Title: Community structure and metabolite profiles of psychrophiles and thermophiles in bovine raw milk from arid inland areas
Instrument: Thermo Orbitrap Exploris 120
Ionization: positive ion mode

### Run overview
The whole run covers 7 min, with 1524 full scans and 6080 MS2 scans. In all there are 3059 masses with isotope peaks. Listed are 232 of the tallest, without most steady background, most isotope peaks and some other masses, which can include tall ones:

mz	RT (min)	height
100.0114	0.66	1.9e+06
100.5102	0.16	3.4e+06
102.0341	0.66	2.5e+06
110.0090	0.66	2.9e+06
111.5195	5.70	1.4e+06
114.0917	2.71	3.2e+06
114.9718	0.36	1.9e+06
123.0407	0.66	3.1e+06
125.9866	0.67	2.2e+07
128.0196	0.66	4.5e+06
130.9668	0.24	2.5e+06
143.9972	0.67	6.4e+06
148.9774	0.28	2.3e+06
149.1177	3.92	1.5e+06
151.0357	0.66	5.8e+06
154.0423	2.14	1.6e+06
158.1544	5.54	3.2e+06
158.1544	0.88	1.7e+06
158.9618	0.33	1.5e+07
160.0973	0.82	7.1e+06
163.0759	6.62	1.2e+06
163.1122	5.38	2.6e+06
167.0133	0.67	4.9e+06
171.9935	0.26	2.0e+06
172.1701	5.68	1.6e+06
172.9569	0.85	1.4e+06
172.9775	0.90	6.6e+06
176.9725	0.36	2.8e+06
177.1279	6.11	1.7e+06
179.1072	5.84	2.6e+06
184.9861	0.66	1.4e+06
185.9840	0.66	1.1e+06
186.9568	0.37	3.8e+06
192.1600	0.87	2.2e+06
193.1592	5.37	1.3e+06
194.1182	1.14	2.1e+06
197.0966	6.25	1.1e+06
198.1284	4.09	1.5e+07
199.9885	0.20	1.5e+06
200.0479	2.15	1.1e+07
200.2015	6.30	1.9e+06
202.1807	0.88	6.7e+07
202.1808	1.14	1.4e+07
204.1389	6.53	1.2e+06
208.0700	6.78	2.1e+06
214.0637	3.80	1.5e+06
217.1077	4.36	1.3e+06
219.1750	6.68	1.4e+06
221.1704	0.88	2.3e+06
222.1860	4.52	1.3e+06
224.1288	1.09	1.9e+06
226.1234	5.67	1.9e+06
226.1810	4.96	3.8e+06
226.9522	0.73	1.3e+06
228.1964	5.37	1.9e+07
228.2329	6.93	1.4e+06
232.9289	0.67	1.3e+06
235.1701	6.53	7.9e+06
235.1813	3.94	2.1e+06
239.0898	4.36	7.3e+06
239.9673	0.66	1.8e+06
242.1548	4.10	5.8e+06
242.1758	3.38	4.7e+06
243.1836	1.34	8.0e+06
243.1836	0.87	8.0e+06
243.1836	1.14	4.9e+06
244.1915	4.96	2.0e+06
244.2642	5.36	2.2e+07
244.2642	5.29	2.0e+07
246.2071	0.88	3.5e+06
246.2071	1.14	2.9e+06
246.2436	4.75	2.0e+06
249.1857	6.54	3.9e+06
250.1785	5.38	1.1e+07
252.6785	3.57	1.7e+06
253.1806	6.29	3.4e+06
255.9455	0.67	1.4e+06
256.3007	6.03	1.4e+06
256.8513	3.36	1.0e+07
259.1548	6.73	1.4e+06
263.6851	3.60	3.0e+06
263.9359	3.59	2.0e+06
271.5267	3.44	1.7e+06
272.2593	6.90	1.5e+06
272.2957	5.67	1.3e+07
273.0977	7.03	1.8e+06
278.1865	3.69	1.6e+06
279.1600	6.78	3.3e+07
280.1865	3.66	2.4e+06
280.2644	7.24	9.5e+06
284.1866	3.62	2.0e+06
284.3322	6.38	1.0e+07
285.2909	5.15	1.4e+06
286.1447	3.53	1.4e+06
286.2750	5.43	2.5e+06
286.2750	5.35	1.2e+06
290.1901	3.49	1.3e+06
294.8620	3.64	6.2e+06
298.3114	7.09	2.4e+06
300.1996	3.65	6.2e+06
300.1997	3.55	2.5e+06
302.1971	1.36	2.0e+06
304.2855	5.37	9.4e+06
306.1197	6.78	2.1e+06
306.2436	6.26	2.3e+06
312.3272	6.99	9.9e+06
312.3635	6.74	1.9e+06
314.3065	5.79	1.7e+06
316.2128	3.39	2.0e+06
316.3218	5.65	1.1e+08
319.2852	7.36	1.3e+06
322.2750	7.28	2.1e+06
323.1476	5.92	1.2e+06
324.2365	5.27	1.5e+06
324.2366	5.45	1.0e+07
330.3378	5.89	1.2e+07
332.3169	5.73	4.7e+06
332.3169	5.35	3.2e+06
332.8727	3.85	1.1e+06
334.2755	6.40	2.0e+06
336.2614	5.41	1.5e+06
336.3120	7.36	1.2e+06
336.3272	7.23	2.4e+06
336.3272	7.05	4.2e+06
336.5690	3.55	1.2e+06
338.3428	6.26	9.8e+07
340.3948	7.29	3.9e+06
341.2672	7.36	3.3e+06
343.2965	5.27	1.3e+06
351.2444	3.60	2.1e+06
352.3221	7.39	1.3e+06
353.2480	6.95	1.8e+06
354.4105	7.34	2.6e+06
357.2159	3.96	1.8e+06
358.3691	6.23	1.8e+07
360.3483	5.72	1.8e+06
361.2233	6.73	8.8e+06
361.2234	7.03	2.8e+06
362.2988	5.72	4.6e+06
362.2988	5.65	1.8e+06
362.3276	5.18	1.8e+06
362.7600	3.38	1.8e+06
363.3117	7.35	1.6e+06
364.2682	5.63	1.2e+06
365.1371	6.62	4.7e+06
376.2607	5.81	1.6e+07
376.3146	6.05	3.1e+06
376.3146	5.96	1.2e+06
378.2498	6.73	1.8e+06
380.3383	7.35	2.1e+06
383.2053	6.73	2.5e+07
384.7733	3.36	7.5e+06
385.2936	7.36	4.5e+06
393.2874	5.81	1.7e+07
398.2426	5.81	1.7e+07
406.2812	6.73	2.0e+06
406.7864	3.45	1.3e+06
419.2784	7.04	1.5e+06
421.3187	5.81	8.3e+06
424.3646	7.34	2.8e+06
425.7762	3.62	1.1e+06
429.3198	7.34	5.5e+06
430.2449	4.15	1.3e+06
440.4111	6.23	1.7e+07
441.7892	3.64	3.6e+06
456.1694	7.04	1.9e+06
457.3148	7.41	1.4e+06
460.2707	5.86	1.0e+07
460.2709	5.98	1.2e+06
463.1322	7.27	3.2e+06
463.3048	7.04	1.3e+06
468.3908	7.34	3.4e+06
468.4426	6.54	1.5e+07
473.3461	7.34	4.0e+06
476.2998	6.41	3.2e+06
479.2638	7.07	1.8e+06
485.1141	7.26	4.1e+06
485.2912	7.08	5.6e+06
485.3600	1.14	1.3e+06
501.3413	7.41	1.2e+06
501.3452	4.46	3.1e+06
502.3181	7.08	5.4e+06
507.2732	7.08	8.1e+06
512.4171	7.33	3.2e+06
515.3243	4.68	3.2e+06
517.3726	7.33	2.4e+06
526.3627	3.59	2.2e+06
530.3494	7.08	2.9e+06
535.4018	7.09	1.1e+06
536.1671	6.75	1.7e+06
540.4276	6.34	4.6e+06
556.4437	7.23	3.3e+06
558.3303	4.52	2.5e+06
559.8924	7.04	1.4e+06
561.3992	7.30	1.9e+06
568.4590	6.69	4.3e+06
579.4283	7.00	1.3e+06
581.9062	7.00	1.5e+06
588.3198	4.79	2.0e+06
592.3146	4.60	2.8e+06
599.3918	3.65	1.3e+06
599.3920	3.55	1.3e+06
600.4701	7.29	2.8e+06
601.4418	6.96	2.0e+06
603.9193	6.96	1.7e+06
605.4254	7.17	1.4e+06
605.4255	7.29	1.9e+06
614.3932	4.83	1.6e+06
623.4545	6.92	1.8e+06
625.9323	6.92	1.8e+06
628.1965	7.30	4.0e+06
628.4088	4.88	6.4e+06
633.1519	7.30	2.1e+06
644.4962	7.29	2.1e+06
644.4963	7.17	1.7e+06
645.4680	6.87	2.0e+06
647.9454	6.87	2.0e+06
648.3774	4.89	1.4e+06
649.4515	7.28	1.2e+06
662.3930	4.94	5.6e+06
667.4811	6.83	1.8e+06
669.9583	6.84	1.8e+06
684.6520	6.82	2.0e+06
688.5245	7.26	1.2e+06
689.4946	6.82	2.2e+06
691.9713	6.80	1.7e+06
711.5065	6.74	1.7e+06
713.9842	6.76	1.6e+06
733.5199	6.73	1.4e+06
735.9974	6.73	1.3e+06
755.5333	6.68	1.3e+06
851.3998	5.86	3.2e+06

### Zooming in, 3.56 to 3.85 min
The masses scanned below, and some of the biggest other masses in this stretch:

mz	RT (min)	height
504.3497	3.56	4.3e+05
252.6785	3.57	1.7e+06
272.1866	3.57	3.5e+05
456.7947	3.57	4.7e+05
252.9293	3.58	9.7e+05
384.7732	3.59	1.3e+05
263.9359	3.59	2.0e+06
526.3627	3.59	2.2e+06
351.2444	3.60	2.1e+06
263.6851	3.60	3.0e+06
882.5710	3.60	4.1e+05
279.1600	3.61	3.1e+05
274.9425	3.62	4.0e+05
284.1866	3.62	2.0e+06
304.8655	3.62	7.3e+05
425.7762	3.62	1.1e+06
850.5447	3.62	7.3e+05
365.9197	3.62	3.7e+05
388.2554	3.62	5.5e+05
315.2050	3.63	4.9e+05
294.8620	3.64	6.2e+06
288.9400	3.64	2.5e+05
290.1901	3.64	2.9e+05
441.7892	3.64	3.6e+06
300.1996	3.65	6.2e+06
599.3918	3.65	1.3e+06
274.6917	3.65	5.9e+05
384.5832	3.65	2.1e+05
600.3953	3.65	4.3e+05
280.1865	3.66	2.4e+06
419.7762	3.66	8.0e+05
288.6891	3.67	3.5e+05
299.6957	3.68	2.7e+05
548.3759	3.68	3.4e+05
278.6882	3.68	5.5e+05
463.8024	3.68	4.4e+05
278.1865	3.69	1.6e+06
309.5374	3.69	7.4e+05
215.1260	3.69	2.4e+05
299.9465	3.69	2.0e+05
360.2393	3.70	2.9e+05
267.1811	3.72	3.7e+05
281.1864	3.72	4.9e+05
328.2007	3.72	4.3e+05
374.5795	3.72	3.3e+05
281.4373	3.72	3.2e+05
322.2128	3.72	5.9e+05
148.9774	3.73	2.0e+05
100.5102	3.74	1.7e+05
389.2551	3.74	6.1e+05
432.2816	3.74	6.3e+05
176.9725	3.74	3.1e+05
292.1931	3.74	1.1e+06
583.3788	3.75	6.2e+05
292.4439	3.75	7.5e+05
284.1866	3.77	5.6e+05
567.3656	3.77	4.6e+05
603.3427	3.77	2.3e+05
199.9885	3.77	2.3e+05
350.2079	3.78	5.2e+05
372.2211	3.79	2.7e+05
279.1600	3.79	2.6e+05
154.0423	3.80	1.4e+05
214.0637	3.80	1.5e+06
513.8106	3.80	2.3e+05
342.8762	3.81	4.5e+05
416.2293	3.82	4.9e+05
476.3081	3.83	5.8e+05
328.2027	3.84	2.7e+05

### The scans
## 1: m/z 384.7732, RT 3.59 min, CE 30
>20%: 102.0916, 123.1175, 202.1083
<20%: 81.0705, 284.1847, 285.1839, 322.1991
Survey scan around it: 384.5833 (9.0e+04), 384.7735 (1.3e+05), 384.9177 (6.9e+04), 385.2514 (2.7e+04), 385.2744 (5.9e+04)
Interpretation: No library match. Formula: undetermined. Small ions: 123.1175 C9H15+, 102.0916 C5H12NO+, 81.0705 C6H9+. The spectrum may be mixed.

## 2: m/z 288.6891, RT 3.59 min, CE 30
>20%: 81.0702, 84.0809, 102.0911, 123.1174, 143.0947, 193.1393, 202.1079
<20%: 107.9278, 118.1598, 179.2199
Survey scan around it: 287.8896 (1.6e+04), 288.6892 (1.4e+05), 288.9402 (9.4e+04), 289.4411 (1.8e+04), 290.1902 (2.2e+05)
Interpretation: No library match. Formula: undetermined. Small ions: 84.0809 C5H10N+, 81.0702 C6H9+. Often a marker: 84.0809 (lysine or pipecolate immonium); isomers are possible.

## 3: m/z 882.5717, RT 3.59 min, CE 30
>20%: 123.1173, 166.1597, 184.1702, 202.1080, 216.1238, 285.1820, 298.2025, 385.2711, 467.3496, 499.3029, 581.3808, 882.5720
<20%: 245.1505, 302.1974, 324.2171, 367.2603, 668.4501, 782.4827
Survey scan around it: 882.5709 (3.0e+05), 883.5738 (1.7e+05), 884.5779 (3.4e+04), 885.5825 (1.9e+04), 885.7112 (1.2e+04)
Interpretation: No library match. Formula: undetermined. Small ions: 166.1597 C11H20N+, 123.1173 C9H15+.

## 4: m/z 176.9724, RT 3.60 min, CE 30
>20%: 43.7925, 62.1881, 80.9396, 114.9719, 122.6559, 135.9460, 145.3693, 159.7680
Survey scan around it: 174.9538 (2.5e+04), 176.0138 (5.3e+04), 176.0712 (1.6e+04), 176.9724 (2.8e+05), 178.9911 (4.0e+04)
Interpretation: Likely inorganic or metal-containing ion. This scan alone may not settle the call.

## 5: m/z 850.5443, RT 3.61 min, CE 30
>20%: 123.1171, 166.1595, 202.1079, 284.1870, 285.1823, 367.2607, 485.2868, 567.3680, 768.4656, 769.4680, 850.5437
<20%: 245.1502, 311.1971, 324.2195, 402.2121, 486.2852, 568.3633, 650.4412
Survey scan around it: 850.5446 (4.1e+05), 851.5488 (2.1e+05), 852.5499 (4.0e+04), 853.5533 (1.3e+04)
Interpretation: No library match. Formula: undetermined. Small ions: 166.1595 C11H20N+, 123.1171 C9H15+.

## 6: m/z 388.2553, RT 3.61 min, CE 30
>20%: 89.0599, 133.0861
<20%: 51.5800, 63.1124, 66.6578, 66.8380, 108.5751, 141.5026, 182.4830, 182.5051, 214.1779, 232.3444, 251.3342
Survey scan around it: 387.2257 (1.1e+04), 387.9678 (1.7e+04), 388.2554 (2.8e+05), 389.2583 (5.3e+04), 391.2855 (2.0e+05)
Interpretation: [M+NH4]+ of C16H34O9, probably Octaethylene glycol, OCCOCCOCCOCCOCCOCCOCCOCCO.
Peak assignments:
  m/z 133.0861 C6H13O3+
  m/z 89.0599 C4H9O2+
Candidates for C16H34O9 [M+NH4]+, with the chance of each:
  Octaethylene glycol, OCCOCCOCCOCCOCCOCCOCCOCCO, p=83%
  not listed, p=17%

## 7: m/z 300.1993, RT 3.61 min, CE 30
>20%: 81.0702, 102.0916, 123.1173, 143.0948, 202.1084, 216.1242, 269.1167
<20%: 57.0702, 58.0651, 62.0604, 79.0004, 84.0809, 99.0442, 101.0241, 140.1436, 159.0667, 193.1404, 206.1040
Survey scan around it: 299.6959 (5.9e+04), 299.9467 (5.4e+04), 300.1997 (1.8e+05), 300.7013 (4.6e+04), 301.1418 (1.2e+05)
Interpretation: Likely multiply charged ion. Another ion of the same compound would help confirm this. The spectrum may be mixed.

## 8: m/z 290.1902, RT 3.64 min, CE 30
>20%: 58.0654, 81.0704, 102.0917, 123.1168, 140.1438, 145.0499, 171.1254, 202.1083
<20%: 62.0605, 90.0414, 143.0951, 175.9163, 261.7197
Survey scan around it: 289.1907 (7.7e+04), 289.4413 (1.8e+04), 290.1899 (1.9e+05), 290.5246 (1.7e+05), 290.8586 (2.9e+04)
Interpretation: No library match. Formula: undetermined. Small ions: 140.1438 C9H18N+, 123.1168 C9H15+, 102.0917 C5H12NO+, 81.0704 C6H9+, 62.0605 C2H8NO+, 58.0654 C3H8N+. The spectrum may be mixed.

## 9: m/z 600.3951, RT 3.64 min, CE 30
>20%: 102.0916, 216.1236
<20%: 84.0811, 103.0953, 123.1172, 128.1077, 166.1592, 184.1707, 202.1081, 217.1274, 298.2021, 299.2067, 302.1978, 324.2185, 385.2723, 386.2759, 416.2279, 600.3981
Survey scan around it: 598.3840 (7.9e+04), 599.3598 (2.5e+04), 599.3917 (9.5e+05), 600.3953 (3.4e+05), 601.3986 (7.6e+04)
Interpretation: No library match. Formula: undetermined. Small ions: 123.1172 C9H15+, 102.0916 C5H12NO+, 84.0811 C5H10N+.

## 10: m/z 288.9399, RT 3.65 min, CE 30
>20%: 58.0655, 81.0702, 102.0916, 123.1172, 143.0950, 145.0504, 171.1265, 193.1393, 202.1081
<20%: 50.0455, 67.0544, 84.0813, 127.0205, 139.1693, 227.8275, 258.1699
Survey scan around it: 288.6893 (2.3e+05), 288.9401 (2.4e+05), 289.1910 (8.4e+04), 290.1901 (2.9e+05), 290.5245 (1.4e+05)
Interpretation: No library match. Formula: undetermined. Small ions: 84.0813 C5H10N+, 81.0702 C6H9+, 67.0544 C5H7+, 58.0655 C3H8N+. The spectrum may be mixed.

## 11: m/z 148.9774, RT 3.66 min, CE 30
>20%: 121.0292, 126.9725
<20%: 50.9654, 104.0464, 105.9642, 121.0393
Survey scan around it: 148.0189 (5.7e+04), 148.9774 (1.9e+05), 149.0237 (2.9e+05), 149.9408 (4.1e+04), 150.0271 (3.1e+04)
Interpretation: Likely iron adduct ion: FeC3H6N2Na+. This scan alone may not settle the call. The spectrum may be mixed.

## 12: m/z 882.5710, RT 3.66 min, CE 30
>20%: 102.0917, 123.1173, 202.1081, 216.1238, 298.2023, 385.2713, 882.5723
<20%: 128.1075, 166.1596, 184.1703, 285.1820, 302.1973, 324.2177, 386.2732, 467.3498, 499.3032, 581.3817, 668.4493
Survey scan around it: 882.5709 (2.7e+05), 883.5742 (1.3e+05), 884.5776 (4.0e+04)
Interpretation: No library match. Formula: undetermined. Small ions: 166.1596 C11H20N+, 128.1075 C7H14NO+, 123.1173 C9H15+, 102.0917 C5H12NO+.

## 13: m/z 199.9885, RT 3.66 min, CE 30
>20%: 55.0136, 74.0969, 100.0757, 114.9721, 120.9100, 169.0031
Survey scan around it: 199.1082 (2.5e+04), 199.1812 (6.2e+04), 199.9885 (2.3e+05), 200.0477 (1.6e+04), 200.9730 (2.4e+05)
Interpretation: Likely iron adduct ion: FeC5H8N2O3+. This scan alone may not settle the call.

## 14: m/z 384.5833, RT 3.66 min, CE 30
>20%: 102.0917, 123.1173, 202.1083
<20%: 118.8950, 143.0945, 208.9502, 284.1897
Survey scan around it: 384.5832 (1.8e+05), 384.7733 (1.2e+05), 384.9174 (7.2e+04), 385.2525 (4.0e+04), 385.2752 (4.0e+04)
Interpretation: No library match. Formula: undetermined. Small ions: 123.1173 C9H15+, 102.0917 C5H12NO+. The spectrum may be mixed.

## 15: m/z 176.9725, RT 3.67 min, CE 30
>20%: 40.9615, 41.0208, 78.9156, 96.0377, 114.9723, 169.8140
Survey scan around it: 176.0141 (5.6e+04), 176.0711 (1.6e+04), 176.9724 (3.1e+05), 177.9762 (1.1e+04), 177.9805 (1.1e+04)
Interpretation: Likely inorganic or metal-containing ion.

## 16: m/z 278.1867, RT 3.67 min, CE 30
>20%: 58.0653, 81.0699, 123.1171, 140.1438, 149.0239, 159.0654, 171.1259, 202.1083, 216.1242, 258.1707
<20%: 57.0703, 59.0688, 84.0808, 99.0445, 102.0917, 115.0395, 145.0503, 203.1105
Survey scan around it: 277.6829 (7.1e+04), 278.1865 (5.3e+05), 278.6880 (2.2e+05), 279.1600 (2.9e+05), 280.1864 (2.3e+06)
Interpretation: Likely multiply charged ion. Another ion of the same compound would help confirm this.

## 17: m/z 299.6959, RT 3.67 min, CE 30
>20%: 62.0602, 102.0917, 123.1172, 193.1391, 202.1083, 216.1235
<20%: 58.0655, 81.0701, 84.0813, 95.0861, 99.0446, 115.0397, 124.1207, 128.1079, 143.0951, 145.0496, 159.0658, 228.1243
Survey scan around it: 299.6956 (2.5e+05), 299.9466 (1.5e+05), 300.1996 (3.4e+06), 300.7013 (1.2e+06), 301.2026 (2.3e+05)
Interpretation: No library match. Formula: undetermined. Small ions: 99.0446 C5H7O2+, 84.0813 C5H10N+, 81.0701 C6H9+, 62.0602 C2H8NO+. The spectrum may be mixed.

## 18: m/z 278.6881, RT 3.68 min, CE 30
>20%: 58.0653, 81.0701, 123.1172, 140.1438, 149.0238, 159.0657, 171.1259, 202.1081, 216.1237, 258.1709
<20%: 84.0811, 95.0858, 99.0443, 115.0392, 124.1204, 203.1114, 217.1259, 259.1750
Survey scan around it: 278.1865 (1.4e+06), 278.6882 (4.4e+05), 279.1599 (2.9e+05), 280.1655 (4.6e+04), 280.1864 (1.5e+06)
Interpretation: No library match. Formula: undetermined. Small ions: 58.0653 C3H8N+. The spectrum may be mixed.

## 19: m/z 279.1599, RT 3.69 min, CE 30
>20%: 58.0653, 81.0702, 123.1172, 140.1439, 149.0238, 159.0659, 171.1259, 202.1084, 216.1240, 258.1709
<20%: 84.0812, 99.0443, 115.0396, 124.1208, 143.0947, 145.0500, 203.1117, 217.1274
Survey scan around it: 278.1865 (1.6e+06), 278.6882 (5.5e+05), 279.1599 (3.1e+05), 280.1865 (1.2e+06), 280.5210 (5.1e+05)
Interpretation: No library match. Formula: undetermined. Small ions: 159.0659 C7H11O4+, 145.0500 C6H9O4+, 140.1439 C9H18N+, 123.1172 C9H15+, 115.0396 C5H7O3+, 99.0443 C5H7O2+, 84.0812 C5H10N+, 81.0702 C6H9+, 58.0653 C3H8N+. Often a marker: 84.0812 (lysine or pipecolate immonium); isomers are possible. The spectrum may be mixed.

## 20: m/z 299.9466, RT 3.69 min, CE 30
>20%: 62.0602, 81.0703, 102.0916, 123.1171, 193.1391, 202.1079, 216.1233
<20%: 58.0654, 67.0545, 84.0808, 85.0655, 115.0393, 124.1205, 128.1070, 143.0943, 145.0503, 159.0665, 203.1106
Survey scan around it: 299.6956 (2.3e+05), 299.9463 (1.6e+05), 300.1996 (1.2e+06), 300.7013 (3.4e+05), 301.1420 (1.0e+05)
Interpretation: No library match. Formula: undetermined. Small ions: 84.0808 C5H10N+, 81.0703 C6H9+, 67.0545 C5H7+, 62.0602 C2H8NO+. The spectrum may be mixed.

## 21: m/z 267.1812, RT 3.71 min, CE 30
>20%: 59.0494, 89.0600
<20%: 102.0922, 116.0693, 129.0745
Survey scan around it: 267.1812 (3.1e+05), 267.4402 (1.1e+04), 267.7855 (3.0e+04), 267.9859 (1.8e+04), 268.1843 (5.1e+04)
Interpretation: Best ion formula, uncertain: C12H27O6+.
Peak assignments:
  m/z 89.0600 C4H9O2+
  m/z 59.0494 C3H7O+
Candidates for C12H26O6 [M+H]+, with the chance of each:
  2,5,8,11,14,17-Hexaoxaoctadecane, COCCOCCOCCOCCOCCOC, p=29%
  1,2,3,4,5,6-hexamethoxyhexane, COCC(OC)C(OC)C(OC)C(COC)OC, p=3%
  not listed, p=68%

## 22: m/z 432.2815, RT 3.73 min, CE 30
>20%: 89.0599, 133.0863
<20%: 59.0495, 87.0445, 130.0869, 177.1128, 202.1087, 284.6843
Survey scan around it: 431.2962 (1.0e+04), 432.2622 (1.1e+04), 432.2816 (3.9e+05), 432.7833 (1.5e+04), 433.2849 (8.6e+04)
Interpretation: [M+NH4]+ of C18H38O10, probably Nonaethylene glycol, OCCOCCOCCOCCOCCOCCOCCOCCOCCO. Likely class: Organooxygen compounds.
Peak assignments:
  m/z 202.1087 C9H16NO4+
  m/z 177.1128 C8H17O4+
  m/z 133.0863 C6H13O3+
  m/z 89.0599 C4H9O2+
  m/z 87.0445 C4H7O2+
Candidates for C18H38O10 [M+NH4]+, with the chance of each:
  Nonaethylene glycol, OCCOCCOCCOCCOCCOCCOCCOCCOCCO, p=85%
  not listed, p=15%

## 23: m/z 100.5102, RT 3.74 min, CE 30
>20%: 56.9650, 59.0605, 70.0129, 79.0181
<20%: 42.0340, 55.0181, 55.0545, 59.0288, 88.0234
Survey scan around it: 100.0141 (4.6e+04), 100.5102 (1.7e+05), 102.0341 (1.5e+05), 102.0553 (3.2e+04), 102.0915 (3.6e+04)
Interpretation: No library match. Formula: undetermined.

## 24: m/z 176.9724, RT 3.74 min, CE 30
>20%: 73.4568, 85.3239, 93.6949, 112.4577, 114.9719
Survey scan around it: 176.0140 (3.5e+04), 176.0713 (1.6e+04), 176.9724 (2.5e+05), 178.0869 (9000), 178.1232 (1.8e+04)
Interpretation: Likely inorganic or metal-containing ion. This scan alone may not settle the call.

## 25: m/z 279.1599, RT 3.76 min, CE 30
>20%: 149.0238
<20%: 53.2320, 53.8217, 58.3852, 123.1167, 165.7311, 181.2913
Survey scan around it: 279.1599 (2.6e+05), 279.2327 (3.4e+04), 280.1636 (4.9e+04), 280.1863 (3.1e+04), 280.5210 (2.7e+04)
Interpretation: C16H23O4+; most likely C16H22O4 as [M+H]+. No structure assigned. Likely class: Benzene and substituted derivatives. This scan alone may not settle the call.
Peak assignments:
  m/z 149.0238 C8H5O3+
  m/z 123.1167 C9H15+
Candidates for C16H22O4 [M+H]+, with the chance of each:
  Dibutyl phthalate, CCCCOC(=O)c1ccccc1C(=O)OCCCC, p=33%
  Diisobutyl phthalate, CC(C)COC(=O)c1ccccc1C(=O)OCC(C)C, p=4%
  not listed, p=63%

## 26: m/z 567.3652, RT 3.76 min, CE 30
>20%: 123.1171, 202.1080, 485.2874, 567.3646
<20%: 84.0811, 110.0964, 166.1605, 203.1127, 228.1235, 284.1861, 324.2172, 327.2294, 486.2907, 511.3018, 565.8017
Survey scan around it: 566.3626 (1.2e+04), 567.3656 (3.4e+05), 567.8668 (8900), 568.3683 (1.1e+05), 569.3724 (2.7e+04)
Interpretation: C30H51N2O8+; most likely C30H50N2O8 as [M+H]+. No structure assigned.
Peak assignments:
  m/z 567.3646 precursor
  m/z 511.3018 C26H43N2O8+ (loss of C4H8)
  m/z 485.2874 C24H41N2O8+ (loss of C6H10)
  m/z 327.2294 C17H31N2O4+
  m/z 324.2172 C18H30NO4+
  m/z 284.1861 C15H26NO4+
  m/z 228.1235 C11H18NO4+
  m/z 202.1080 C9H16NO4+
  m/z 166.1605 C11H20N+
  m/z 123.1171 C9H15+
  m/z 84.0811 C5H10N+

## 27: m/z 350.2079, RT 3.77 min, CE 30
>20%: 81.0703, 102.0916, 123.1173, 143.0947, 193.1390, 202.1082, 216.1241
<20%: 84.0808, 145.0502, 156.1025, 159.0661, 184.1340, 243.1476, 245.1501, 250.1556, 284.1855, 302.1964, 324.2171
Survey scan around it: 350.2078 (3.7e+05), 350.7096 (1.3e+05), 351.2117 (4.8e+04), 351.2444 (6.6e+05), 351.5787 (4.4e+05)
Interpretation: Likely multiply charged ion. Another ion of the same compound would help confirm this.

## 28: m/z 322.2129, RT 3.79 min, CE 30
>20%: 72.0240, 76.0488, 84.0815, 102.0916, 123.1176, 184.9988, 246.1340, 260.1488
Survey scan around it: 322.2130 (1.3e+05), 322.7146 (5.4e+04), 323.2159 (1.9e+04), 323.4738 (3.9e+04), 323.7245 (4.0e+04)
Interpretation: Likely multiply charged ion. Another ion of the same compound would help confirm this.

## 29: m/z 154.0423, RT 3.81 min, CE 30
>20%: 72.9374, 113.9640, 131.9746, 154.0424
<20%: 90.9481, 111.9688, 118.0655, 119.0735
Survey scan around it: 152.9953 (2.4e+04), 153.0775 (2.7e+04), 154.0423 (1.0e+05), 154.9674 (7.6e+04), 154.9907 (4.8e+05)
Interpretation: Ion formula C8H9ClN+; adduct and structure open. May be an in-source fragment. Much of the strong signal is not assigned to this ion.

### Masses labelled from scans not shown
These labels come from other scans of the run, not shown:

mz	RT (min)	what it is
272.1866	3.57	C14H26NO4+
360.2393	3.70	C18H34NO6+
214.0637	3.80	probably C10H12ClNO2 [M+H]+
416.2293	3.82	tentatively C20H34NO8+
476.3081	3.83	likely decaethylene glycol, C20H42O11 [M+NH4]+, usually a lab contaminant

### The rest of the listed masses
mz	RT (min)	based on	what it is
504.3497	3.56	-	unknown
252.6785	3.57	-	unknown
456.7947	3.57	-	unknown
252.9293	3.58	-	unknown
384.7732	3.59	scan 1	unknown
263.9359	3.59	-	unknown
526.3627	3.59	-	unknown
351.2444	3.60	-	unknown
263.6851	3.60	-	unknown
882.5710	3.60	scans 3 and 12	unknown
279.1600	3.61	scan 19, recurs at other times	unknown (perhaps background, or a peak's tail)
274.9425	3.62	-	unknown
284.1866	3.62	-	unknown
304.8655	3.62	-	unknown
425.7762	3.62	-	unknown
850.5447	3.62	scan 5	unknown
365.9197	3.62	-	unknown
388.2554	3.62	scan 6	likely Octaethylene glycol, C16H34O9 [M+NH4]+, usually a lab contaminant
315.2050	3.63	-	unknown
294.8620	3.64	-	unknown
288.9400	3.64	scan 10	unknown
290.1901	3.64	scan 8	unknown
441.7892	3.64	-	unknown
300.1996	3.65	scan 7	probably a multiply charged ion
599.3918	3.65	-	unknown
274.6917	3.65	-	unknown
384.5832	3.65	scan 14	unknown
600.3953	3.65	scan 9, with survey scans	probably an isotope peak of 599.3918
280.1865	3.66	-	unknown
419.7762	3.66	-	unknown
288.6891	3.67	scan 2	unknown
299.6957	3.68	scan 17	unknown
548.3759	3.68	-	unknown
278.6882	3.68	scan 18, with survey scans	probably an isotope peak of 278.1865
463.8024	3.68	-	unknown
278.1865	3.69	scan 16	probably a multiply charged ion
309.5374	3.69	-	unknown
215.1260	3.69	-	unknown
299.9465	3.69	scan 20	unknown
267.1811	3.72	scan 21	tentatively C12H27O6+
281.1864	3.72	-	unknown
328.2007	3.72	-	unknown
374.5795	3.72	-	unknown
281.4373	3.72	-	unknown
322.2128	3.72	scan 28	probably a multiply charged ion
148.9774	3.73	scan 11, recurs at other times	probably an iron adduct ion (perhaps background, or a peak's tail)
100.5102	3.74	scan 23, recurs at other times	unknown (perhaps background, or a peak's tail)
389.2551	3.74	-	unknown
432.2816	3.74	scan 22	likely Nonaethylene glycol, C18H38O10 [M+NH4]+, usually a lab contaminant
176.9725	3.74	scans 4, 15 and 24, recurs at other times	probably an inorganic or metal-containing ion (perhaps background, or a peak's tail)
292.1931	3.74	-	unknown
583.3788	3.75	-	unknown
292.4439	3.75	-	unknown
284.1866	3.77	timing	probably an in-source fragment of the molecule that gives 567.3656 (C30H50N2O8)
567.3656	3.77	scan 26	probably C30H50N2O8 [M+H]+
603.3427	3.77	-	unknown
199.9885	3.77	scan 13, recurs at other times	probably an iron adduct ion (perhaps background, or a peak's tail)
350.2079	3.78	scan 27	probably a multiply charged ion
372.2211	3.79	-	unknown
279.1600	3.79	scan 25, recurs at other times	probably C16H22O4 [M+H]+ (perhaps background, or a peak's tail)
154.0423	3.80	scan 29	probably C8H9ClN+ (the spectrum may be mixed)
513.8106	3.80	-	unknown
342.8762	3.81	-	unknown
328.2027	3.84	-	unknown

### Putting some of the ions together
- At 3.77 min, 2 masses probably come from one molecule, C30H50N2O8: 567.3656 [M+H]+ and 284.1866 fragment.